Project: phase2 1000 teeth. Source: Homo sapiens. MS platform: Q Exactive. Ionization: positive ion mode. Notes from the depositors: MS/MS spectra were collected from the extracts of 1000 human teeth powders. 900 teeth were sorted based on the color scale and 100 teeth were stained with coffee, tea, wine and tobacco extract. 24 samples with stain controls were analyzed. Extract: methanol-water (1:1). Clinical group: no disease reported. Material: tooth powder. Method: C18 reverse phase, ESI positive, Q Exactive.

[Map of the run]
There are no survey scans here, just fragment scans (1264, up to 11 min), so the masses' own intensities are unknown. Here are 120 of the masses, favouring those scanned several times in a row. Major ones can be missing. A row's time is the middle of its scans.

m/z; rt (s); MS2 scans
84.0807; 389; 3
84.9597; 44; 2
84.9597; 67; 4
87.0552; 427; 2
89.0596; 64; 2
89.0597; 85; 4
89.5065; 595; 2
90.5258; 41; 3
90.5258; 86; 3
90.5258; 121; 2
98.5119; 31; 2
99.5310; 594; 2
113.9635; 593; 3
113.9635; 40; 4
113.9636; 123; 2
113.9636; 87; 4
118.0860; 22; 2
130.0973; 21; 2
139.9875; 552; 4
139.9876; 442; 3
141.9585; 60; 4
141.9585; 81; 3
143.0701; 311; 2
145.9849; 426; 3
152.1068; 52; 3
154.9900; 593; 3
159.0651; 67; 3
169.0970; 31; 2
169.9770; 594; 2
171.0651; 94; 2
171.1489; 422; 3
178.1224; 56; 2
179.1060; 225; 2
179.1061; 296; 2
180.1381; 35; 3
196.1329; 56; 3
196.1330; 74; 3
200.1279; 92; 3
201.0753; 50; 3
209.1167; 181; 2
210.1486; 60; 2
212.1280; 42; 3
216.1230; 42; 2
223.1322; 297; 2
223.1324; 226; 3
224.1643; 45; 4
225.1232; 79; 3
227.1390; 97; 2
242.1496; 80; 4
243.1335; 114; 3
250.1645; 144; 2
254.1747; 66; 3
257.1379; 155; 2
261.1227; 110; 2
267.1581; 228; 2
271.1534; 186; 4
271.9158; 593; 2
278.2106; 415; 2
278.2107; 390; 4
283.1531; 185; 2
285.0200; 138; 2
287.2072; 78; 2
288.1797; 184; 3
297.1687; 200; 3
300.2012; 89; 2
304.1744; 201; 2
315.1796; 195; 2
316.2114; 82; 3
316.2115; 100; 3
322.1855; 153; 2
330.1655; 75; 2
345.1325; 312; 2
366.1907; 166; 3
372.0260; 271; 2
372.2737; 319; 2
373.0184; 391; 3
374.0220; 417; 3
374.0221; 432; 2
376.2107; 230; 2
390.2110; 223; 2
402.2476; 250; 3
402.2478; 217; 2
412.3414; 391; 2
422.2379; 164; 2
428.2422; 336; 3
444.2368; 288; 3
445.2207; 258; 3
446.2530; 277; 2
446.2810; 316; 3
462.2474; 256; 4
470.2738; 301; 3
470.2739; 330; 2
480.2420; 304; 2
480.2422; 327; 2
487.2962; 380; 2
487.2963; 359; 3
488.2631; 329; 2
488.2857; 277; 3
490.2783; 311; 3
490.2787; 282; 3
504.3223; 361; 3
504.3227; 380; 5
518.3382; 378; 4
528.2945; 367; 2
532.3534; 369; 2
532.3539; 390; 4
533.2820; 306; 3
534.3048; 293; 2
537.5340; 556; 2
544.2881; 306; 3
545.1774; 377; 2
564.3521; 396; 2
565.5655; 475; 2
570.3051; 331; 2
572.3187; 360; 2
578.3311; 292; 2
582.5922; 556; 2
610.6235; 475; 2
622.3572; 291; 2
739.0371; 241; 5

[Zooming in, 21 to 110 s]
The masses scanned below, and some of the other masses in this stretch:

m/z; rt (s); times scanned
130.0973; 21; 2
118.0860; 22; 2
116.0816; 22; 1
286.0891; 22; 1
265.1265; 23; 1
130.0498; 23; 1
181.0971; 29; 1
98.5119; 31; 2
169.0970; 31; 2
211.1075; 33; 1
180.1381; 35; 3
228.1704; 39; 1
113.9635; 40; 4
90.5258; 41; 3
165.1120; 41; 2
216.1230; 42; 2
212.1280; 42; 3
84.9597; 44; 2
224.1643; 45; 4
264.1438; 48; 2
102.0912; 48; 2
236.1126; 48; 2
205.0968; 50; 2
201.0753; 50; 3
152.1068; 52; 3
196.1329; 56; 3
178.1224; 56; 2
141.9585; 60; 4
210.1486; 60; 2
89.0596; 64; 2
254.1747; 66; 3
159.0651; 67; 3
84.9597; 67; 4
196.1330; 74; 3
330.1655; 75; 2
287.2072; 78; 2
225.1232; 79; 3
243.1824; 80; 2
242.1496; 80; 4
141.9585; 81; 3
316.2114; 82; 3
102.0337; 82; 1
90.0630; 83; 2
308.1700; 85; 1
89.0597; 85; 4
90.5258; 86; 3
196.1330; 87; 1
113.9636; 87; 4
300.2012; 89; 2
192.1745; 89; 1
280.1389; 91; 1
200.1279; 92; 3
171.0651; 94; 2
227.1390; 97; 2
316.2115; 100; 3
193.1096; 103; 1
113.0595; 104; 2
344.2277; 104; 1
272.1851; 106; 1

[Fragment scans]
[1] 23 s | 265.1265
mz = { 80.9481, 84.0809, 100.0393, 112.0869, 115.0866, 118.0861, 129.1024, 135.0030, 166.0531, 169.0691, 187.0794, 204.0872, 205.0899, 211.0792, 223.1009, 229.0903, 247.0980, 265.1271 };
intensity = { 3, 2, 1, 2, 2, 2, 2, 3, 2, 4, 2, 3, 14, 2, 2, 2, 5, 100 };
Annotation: Best ion formula, uncertain: C10H18N4NaO3+. Another ion of the same compound would help confirm this.

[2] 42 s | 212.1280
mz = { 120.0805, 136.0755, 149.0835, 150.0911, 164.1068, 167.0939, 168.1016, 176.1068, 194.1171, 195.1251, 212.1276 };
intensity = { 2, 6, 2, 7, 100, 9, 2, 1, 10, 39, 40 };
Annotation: Likely formula C11H17NO3 ([M+H]+, ion C11H18NO3+). Confidence 0.94.
Assigned peaks: 136.0755 C8H10NO+; 150.0911 C9H12NO+; 164.1068 C10H14NO+; 194.1171 C11H16NO2+; 195.1251 C11H17NO2+•; 212.1276 C11H18NO3+ precursor
Chance of each structure for C11H17NO3 [M+H]+: N,N-bis(2-hydroxyethyl)-4-methylbenzeneamine oxide, Cc1ccc([N+]([O-])(CCO)CCO)cc1: 0.23; 5-[bis(2-hydroxyethyl)amino]-2-methylphenol, Cc1ccc(N(CCO)CCO)cc1O: 0.05; 2-[N-(2-hydroxyethyl)-3-methoxyanilino]ethanol, COc1cccc(N(CCO)CCO)c1: 0.03; something else: 0.69

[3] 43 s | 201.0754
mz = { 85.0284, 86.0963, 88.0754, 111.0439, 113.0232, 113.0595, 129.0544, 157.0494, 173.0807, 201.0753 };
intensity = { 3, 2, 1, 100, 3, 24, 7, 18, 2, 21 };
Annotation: Ion formula C9H13O5+; adduct and structure open. Confidence 1.00.
Assigned peaks: 111.0439 C6H7O2+; 113.0595 C6H9O2+; 129.0544 C6H9O3+; 157.0494 C7H9O4+; 201.0753 C9H13O5+ precursor

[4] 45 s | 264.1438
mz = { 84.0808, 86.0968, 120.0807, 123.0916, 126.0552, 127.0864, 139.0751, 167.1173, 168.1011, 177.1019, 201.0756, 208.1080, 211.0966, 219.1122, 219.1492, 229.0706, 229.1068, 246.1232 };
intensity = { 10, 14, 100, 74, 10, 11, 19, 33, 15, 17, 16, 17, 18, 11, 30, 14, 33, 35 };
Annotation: Best ion formula, uncertain: C11H22NO6+. A better scan would help confirm this. Confidence 0.77.
Assigned peaks: 139.0751 C8H11O2+; 168.1011 C9H14NO2+; 201.0756 C9H13O5+; 211.0966 C11H15O4+; 229.1068 C11H17O5+

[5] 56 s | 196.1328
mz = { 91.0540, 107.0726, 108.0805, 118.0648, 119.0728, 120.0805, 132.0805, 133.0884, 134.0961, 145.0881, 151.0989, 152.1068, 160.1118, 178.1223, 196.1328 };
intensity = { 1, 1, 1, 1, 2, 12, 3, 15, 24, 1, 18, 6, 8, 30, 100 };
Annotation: C11H17NO2, seen as [M+H]+. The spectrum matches 2,2'-[(4-Methylphenyl)imino]diethanol, Cc1ccc(N(CCO)CCO)cc1 (MSI level 2).
Assigned peaks: 91.0540 C7H7+ (piece *c1ccc(C)cc1); 108.0805 C7H10N+; 118.0648 C8H8N+; 120.0805 C8H10N+; 132.0805 C9H10N+; 134.0961 C9H12N+; 151.0989 C9H13NO+•; 152.1068 C9H14NO+; 160.1118 C11H14N+; 178.1223 C11H16NO+; 196.1328 C11H18NO2+ precursor

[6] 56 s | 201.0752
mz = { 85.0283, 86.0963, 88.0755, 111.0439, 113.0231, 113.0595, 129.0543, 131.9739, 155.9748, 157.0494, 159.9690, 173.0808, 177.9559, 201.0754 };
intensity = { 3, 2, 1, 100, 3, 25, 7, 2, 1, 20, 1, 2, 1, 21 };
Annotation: Ion formula C9H13O5+; adduct and structure open. Confidence 1.00.
Assigned peaks: 111.0439 C6H7O2+; 113.0595 C6H9O2+; 129.0543 C6H9O3+; 157.0494 C7H9O4+; 201.0754 C9H13O5+ precursor

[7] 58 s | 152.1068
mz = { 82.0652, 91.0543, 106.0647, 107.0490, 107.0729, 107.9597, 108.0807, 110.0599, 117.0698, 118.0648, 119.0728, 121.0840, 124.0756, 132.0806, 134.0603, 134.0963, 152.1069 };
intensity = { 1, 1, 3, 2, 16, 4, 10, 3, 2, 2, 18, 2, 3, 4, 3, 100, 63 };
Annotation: Ion formula C9H14NO+; adduct and structure open. Confidence 1.00.
Assigned peaks: 107.0729 C7H9N+•; 108.0807 C7H10N+; 119.0728 C8H9N+•; 134.0963 C9H12N+; 152.1069 C9H14NO+ precursor

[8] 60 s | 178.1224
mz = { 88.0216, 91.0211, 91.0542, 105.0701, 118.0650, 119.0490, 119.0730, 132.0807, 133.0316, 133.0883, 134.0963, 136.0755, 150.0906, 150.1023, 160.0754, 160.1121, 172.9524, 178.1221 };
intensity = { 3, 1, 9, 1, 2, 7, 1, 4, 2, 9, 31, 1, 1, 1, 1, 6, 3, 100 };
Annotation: Comes out with scan 5, and together they fit one molecule, C11H17NO2, as [M+H]+ there and [M+H-H2O]+ here. The ion is then C11H16NO+.
Assigned peaks: 91.0542 C7H7+; 118.0650 C8H8N+; 119.0490 C8H7O+; 132.0807 C9H10N+; 134.0963 C9H12N+; 160.1121 C11H14N+; 178.1221 C11H16NO+ precursor

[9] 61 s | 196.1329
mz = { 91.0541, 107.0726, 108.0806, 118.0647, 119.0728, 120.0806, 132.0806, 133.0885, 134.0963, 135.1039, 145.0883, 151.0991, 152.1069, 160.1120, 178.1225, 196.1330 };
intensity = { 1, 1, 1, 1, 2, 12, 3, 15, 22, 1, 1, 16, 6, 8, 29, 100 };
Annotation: [M+H]+, C11H17NO2, Cc1ccc(N(CCO)CCO)cc1, 2,2'-[(4-Methylphenyl)imino]diethanol [level 2].
Assigned peaks: 91.0541 C7H7+ (piece *c1ccc(C)cc1); 108.0806 C7H10N+; 118.0647 C8H8N+; 120.0806 C8H10N+; 132.0806 C9H10N+; 134.0963 C9H12N+; 151.0991 C9H13NO+•; 152.1069 C9H14NO+; 160.1120 C11H14N+; 178.1225 C11H16NO+; 196.1330 C11H18NO2+ precursor

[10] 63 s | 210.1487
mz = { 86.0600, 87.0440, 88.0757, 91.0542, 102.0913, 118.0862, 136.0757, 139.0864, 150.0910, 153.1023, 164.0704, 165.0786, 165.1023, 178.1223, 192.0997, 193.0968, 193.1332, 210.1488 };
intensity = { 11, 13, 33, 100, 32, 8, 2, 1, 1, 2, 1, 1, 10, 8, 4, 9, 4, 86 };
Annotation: Ion formula C12H20NO2+; adduct and structure open. Confidence 1.00. Likely class: Benzene and substituted derivatives.
Assigned peaks: 86.0600 C4H8NO+; 87.0440 C4H7O2+; 88.0757 C4H10NO+; 91.0542 C7H7+; 102.0913 C5H12NO+; 118.0862 C5H12NO2+; 178.1223 C11H16NO+; 210.1488 C12H20NO2+ precursor
Chance of each structure: 2-methoxy-N-(2-phenylmethoxyethyl)ethanamine, COCCNCCOCc1ccccc1 as [M+H]+: 0.34; benzyl-bis(2-hydroxyethyl)-methylazanium, C[N+](CCO)(CCO)Cc1ccccc1 as [M]+: 0.06; 2-[benzyl(2-methoxyethyl)amino]ethanol, COCCN(CCO)Cc1ccccc1 as [M+H]+: 0.06; something else: 0.54

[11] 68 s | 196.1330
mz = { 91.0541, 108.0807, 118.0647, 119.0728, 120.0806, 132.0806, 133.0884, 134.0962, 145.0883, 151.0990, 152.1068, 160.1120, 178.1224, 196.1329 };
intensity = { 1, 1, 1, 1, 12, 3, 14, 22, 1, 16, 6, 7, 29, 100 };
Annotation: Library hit: 2,2'-[(4-Methylphenyl)imino]diethanol; C11H17NO2; [M+H]+; Cc1ccc(N(CCO)CCO)cc1.
Assigned peaks: 91.0541 C7H7+ (piece *c1ccc(C)cc1); 108.0807 C7H10N+; 118.0647 C8H8N+; 120.0806 C8H10N+; 132.0806 C9H10N+; 134.0962 C9H12N+; 151.0990 C9H13NO+•; 152.1068 C9H14NO+; 160.1120 C11H14N+; 178.1224 C11H16NO+; 196.1329 C11H18NO2+ precursor

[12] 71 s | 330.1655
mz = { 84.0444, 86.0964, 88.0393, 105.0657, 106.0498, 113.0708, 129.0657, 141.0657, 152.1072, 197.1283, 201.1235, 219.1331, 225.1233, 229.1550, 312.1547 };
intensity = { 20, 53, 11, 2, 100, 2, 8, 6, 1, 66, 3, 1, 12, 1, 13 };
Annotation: Ion formula C14H24N3O6+; adduct and structure open. Confidence 1.00. Likely class: Carboxylic acids and derivatives.
Assigned peaks: 84.0444 C4H6NO+; 86.0964 C5H12N+; 88.0393 C3H6NO2+; 106.0498 C3H8NO3+; 129.0657 C5H9N2O2+; 141.0657 C6H9N2O2+; 197.1283 C10H17N2O2+; 225.1233 C11H17N2O3+; 312.1547 C14H22N3O5+
Chance of each structure: Glu-Leu-Ser, CC(C)CC(NC(=O)C(N)CCC(=O)O)C(=O)NC(CO)C(=O)O as [M+H-H2O]+: 0.12; CC(C)CC(NC(=O)C1CCC(=O)N1)C(=O)NC(CO)C(=O)O as [M+H]+ (in silico): 0.07; Glu-Ile-Ser, CCC(C)C(NC(=O)C(N)CCC(=O)O)C(=O)NC(CO)C(=O)O as [M+H-H2O]+: 0.04; something else: 0.77

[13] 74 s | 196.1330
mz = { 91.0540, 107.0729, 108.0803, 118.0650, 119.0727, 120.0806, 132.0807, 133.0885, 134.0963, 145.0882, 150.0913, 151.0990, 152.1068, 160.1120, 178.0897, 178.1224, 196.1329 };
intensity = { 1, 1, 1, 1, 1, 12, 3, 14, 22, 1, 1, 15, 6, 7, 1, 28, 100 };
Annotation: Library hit: 2,2'-[(4-Methylphenyl)imino]diethanol; C11H17NO2; [M+H]+; Cc1ccc(N(CCO)CCO)cc1. No standard was run, so an isomer is possible.
Assigned peaks: 91.0540 C7H7+ (piece *c1ccc(C)cc1); 108.0803 C7H10N+; 118.0650 C8H8N+; 120.0806 C8H10N+; 132.0807 C9H10N+; 134.0963 C9H12N+; 150.0913 C9H12NO+; 151.0990 C9H13NO+•; 152.1068 C9H14NO+; 160.1120 C11H14N+; 178.1224 C11H16NO+; 196.1329 C11H18NO2+ precursor

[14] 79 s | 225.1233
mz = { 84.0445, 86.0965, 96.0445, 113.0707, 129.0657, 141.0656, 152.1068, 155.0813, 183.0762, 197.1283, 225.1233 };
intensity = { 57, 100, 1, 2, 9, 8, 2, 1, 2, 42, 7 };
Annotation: Ion formula C11H17N2O3+; adduct and structure open. Confidence 1.00. Likely class: Carboxylic acids and derivatives.
Assigned peaks: 84.0445 C4H6NO+; 86.0965 C5H12N+; 129.0657 C5H9N2O2+; 141.0656 C6H9N2O2+; 197.1283 C10H17N2O2+; 225.1233 C11H17N2O3+ precursor
Chance of each structure: Pyroglutamylleucine, CC(C)CC(NC(=O)C1CCC(=O)N1)C(=O)O as [M+H-H2O]+: 0.14; CC(C)CC1NC(=O)C(CCC(=O)O)NC1=O as [M+H-H2O]+: 0.13; CC(C)CC1NC(=O)C2CC(=O)CN2C1=O as [M+H]+ (in silico): 0.03; something else: 0.70

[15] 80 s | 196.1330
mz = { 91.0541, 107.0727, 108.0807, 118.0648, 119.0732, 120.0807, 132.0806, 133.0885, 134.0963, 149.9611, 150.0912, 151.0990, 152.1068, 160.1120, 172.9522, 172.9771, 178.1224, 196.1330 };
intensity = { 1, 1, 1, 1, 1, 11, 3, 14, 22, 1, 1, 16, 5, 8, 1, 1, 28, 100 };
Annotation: Putatively 2,2'-[(4-Methylphenyl)imino]diethanol (C11H17NO2, [M+H]+): Cc1ccc(N(CCO)CCO)cc1.
Assigned peaks: 91.0541 C7H7+ (piece *c1ccc(C)cc1); 108.0807 C7H10N+; 118.0648 C8H8N+; 120.0807 C8H10N+; 132.0806 C9H10N+; 134.0963 C9H12N+; 150.0912 C9H12NO+; 151.0990 C9H13NO+•; 152.1068 C9H14NO+; 160.1120 C11H14N+; 178.1224 C11H16NO+; 196.1330 C11H18NO2+ precursor

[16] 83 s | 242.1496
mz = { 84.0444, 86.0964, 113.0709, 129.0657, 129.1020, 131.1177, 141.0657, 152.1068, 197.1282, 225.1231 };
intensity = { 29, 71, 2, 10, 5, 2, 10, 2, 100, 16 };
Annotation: Tentatively CC(C)CC1NC(=O)C(CCC(N)=O)NC1=O or a related isomer (C11H19N3O3, [M+H]+). Confidence 0.63. Likely class: Carboxylic acids and derivatives.
Assigned peaks: 84.0444 C4H6NO+; 86.0964 C5H12N+; 129.0657 C5H9N2O2+; 129.1020 C6H13N2O+; 141.0657 C6H9N2O2+; 197.1282 C10H17N2O2+; 225.1231 C11H17N2O3+

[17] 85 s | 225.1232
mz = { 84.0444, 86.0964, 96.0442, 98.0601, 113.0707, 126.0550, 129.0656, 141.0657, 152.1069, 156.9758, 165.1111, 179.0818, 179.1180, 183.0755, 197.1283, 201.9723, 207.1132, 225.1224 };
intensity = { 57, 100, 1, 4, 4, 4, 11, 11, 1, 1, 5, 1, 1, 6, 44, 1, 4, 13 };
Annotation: Appears at about the same time as scan 16, and the two masses fit one molecule, C11H19N3O3, as [M+H]+ there and [M+H-NH3]+ here. The ion is then C11H17N2O3+.
Assigned peaks: 84.0444 C4H6NO+; 86.0964 C5H12N+; 98.0601 C5H8NO+; 129.0656 C5H9N2O2+; 141.0657 C6H9N2O2+; 183.0755 C8H11N2O3+; 197.1283 C10H17N2O2+; 225.1224 C11H17N2O3+ precursor

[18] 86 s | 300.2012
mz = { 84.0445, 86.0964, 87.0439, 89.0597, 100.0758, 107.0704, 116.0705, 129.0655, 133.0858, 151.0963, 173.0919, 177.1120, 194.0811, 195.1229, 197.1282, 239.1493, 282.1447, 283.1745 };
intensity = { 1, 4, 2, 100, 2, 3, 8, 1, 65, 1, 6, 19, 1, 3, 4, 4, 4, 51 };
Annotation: C12H26O7, seen as [M+NH4]+; assigned to Hexaethylene glycol, OCCOCCOCCOCCOCCOCCO. Confidence 0.94. Likely class: Organooxygen compounds.
Assigned peaks: 89.0597 C4H9O2+ (piece *CCOCCO); 133.0858 C6H13O3+ (piece *CCOCCOCCO); 283.1745 C12H27O7+
Chance of each structure for C12H26O7 [M+NH4]+: Hexaethylene glycol, OCCOCCOCCOCCOCCOCCO: 0.94; something else: 0.06

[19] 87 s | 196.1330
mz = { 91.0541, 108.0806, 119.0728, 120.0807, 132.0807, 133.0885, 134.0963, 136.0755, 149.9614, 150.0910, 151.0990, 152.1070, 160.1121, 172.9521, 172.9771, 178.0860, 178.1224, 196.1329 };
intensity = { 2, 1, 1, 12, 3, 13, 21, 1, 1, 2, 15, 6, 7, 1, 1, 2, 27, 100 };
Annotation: Putatively 2,2'-[(4-Methylphenyl)imino]diethanol (C11H17NO2, [M+H]+): Cc1ccc(N(CCO)CCO)cc1.
Assigned peaks: 91.0541 C7H7+ (piece *c1ccc(C)cc1); 108.0806 C7H10N+; 120.0807 C8H10N+; 132.0807 C9H10N+; 134.0963 C9H12N+; 150.0910 C9H12NO+; 151.0990 C9H13NO+•; 152.1070 C9H14NO+; 160.1121 C11H14N+; 178.1224 C11H16NO+; 196.1329 C11H18NO2+ precursor

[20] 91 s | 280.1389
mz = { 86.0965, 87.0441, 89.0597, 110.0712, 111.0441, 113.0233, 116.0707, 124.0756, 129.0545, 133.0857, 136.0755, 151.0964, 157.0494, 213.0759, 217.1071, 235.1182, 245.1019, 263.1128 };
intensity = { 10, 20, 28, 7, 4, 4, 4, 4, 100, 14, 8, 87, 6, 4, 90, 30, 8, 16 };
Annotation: Best ion formula, uncertain: C11H22NO7+. Confidence 0.88.
Assigned peaks: 87.0441 C4H7O2+; 89.0597 C4H9O2+; 111.0441 C6H7O2+; 113.0233 C5H5O3+; 129.0545 C6H9O3+; 133.0857 C6H13O3+; 151.0964 C6H15O4+; 213.0759 C10H13O5+; 217.1071 C10H17O5+; 235.1182 C10H19O6+; 245.1019 C11H17O6+; 263.1128 C11H19O7+

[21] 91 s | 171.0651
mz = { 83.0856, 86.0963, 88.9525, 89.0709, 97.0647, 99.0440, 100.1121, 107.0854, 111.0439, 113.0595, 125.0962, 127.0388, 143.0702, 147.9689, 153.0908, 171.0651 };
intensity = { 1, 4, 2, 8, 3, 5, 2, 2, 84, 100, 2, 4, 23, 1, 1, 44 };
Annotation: Ion formula C8H11O4+; adduct and structure open. Confidence 0.99.
Assigned peaks: 99.0440 C5H7O2+; 111.0439 C6H7O2+; 113.0595 C6H9O2+; 143.0702 C7H11O3+; 171.0651 C8H11O4+ precursor

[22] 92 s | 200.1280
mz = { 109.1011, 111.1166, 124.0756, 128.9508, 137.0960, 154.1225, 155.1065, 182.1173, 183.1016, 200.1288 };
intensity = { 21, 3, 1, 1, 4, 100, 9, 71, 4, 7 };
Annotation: Likely formula C10H17NO3 ([M+H]+, ion C10H18NO3+). Confidence 0.94.
Assigned peaks: 109.1011 C8H13+; 137.0960 C9H13O+; 154.1225 C9H16NO+; 155.1065 C9H15O2+; 182.1173 C10H16NO2+; 200.1288 C10H18NO3+ precursor

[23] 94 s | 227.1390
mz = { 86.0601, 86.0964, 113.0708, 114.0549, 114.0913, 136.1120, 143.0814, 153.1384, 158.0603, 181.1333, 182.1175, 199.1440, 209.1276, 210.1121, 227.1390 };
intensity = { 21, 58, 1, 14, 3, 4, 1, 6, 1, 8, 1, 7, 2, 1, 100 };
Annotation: Likely formula C11H18N2O3 ([M+H]+, ion C11H19N2O3+). Confidence 0.97. Likely class: Carboxylic acids and derivatives.
Assigned peaks: 86.0601 C4H8NO+; 86.0964 C5H12N+; 114.0549 C5H8NO2+; 114.0913 C6H12NO+; 136.1120 C9H14N+; 153.1384 C9H17N2+; 181.1333 C10H17N2O+; 199.1440 C10H19N2O2+; 227.1390 C11H19N2O3+ precursor
Chance of each structure for C11H18N2O3 [M+H]+: CC(C)CC1NC(=O)C2C(O)CCN2C1=O: 0.27; cyclo(L-Leu-L-4-Hyp), CC(C)CC1NC(=O)C2CC(O)CN2C1=O: 0.12; cyclo(2-Hydroxy-Pro-Leu), CC(C)CC1NC(=O)C2(O)CCCN2C1=O: 0.09; CCC(C)C1NC(=O)C2C(O)CCN2C1=O: 0.06; CC(C)CC1N=C(O)C2CCC(O)N2C1=O: 0.06; something else: 0.40

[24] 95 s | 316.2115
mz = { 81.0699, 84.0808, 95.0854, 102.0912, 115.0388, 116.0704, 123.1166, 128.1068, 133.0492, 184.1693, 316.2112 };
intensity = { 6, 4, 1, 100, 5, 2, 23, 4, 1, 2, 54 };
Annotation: Likely formula C16H29NO5 ([M+H]+, ion C16H30NO5+). Confidence 0.91. Likely class: Fatty Acyls.
Assigned peaks: 81.0699 C6H9+; 84.0808 C5H10N+; 102.0912 C5H12NO+; 115.0388 C5H7O3+; 123.1166 C9H15+; 128.1068 C7H14NO+; 316.2112 C16H30NO5+ precursor
Chance of each structure for C16H29NO5 [M+H]+: COC(=O)CCC(=O)OCCN1C(C)(C)CC(O)CC1(C)C: 0.11; CC1(C)CC(OC(=O)CCCC(=O)O)CC(C)(C)N1CCO (in silico): 0.03; COC(=O)CCC(=O)OC1CC(C)(C)N(CCO)C(C)(C)C1 (in silico): 0.03; something else: 0.83

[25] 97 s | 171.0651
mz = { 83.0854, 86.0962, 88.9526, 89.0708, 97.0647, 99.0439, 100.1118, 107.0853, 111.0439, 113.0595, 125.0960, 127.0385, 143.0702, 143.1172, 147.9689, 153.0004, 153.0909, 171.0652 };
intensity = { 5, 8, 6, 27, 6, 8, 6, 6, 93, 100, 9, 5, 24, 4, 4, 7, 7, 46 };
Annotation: Ion formula C8H11O4+; adduct and structure open. Confidence 0.99.
Assigned peaks: 83.0854 C6H11+; 97.0647 C6H9O+; 99.0439 C5H7O2+; 111.0439 C6H7O2+; 113.0595 C6H9O2+; 127.0385 C6H7O3+; 143.0702 C7H11O3+; 171.0652 C8H11O4+ precursor

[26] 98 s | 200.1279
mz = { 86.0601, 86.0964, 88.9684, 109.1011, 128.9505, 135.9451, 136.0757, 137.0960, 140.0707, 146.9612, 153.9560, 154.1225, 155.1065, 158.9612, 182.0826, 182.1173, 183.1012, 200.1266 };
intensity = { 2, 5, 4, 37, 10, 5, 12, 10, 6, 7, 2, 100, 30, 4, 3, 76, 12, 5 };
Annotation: Likely formula C10H17NO3 ([M+H]+, ion C10H18NO3+). Confidence 0.92.
Assigned peaks: 86.0964 C5H12N+; 109.1011 C8H13+; 136.0757 C8H10NO+; 137.0960 C9H13O+; 140.0707 C7H10NO2+; 154.1225 C9H16NO+; 155.1065 C9H15O2+; 182.1173 C10H16NO2+; 183.1012 C10H15O3+; 200.1266 C10H18NO3+ precursor

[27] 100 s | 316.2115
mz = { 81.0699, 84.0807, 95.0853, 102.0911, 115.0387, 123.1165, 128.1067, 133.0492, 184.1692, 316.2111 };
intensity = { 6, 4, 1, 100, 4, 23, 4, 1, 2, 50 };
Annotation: Likely formula C16H29NO5 ([M+H]+, ion C16H30NO5+). Confidence 0.91. Likely class: Fatty Acyls.
Assigned peaks: 81.0699 C6H9+; 84.0807 C5H10N+; 102.0911 C5H12NO+; 115.0387 C5H7O3+; 123.1165 C9H15+; 128.1067 C7H14NO+; 316.2111 C16H30NO5+ precursor
Chance of each structure for C16H29NO5 [M+H]+: COC(=O)CCC(=O)OCCN1C(C)(C)CC(O)CC1(C)C: 0.11; CC1(C)CC(OC(=O)CCCC(=O)O)CC(C)(C)N1CCO (in silico): 0.03; COC(=O)CCC(=O)OC1CC(C)(C)N(CCO)C(C)(C)C1 (in silico): 0.03; something else: 0.83

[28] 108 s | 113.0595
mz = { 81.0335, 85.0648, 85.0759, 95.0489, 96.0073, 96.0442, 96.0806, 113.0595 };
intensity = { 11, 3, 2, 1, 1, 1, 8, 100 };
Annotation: Likely formula C6H8O2 ([M+H]+, ion C6H9O2+). Confidence 0.99.
Assigned peaks: 81.0335 C5H5O+; 85.0648 C5H9O+; 95.0489 C6H7O+; 113.0595 C6H9O2+ precursor
Chance of each structure for C6H8O2 [M+H]+: 2-(Methoxymethyl)furan, COCc1ccco1: 0.44; methyl 3-methylcyclopropene-1-carboxylate, COC(=O)C1=CC1C: 0.19; 4-methoxypenta-2,4-dienal, C=C(C=CC=O)OC: 0.03; something else: 0.34

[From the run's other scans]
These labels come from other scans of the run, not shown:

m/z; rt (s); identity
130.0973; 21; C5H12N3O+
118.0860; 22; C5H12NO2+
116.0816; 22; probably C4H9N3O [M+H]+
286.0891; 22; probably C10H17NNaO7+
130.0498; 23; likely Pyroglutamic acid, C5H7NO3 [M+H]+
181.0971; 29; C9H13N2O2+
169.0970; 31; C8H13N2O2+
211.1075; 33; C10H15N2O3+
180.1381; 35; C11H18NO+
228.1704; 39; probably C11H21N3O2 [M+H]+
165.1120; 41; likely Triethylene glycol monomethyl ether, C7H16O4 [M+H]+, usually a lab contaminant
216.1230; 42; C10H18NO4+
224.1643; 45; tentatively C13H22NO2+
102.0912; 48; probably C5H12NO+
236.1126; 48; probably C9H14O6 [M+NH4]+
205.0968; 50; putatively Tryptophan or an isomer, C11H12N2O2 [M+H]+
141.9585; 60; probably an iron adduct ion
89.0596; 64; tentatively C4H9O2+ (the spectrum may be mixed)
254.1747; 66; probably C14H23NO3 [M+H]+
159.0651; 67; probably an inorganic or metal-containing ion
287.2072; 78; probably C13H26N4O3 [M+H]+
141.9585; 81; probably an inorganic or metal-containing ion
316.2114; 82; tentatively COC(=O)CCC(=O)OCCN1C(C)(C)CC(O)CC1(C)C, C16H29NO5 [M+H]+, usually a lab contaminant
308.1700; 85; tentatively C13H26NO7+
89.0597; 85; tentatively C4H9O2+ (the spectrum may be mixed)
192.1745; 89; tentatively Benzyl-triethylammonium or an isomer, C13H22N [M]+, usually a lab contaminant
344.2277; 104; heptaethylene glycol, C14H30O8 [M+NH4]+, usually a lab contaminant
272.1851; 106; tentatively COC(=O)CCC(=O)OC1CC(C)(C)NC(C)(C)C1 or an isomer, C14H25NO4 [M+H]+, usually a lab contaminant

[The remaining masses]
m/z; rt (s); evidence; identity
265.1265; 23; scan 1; tentatively C10H18N4NaO3+
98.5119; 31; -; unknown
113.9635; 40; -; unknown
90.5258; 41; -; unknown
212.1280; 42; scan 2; probably C11H17NO3 [M+H]+
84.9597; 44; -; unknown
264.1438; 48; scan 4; tentatively C11H22NO6+
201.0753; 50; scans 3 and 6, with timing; probably [M+H-H2O]+ of the molecule that gives 236.1126 (C9H14O6)
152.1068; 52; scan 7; C9H14NO+
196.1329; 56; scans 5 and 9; putatively 2,2'-[(4-Methylphenyl)imino]diethanol, C11H17NO2 [M+H]+, usually a lab contaminant
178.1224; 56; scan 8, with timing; probably [M+H-H2O]+ of the molecule that gives 196.1329 (putatively 2,2'-[(4-Methylphenyl)imino]diethanol), usually a lab contaminant
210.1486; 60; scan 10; C12H20NO2+
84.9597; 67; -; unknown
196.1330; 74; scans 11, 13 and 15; putatively 2,2'-[(4-Methylphenyl)imino]diethanol, C11H17NO2 [M+H]+, usually a lab contaminant
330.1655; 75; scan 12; C14H24N3O6+
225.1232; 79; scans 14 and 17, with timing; probably [M+H-NH3]+ of the molecule that gives 242.1496 (tentatively CC(C)CC1NC(=O)C(CCC(N)=O)NC1=O or an isomer)
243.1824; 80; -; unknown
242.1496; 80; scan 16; tentatively CC(C)CC1NC(=O)C(CCC(N)=O)NC1=O or an isomer, C11H19N3O3 [M+H]+
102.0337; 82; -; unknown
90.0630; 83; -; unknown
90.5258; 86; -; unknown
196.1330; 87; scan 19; putatively 2,2'-[(4-Methylphenyl)imino]diethanol, C11H17NO2 [M+H]+, usually a lab contaminant
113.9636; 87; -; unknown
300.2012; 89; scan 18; Hexaethylene glycol, C12H26O7 [M+NH4]+, usually a lab contaminant
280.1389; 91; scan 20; tentatively C11H22NO7+
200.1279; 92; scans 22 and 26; probably C10H17NO3 [M+H]+
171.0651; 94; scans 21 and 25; C8H11O4+
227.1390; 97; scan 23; probably C11H18N2O3 [M+H]+
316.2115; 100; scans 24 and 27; probably C16H29NO5 [M+H]+
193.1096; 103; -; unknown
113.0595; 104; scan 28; probably C6H8O2 [M+H]+

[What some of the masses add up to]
- At 48 s, 2 masses probably come from one molecule, C9H14O6: 236.1126 [M+NH4]+ and 201.0753 [M+H-H2O]+.
- At 56 s, 2 masses probably come from one molecule, putatively 2,2'-[(4-Methylphenyl)imino]diethanol (C11H17NO2), usually a lab contaminant: 196.1329 [M+H]+ and 178.1224 [M+H-H2O]+.
- At 80 s, 2 masses probably come from one molecule, tentatively CC(C)CC1NC(=O)C(CCC(N)=O)NC1=O or an isomer (C11H19N3O3): 242.1496 [M+H]+ and 225.1232 [M+H-NH3]+.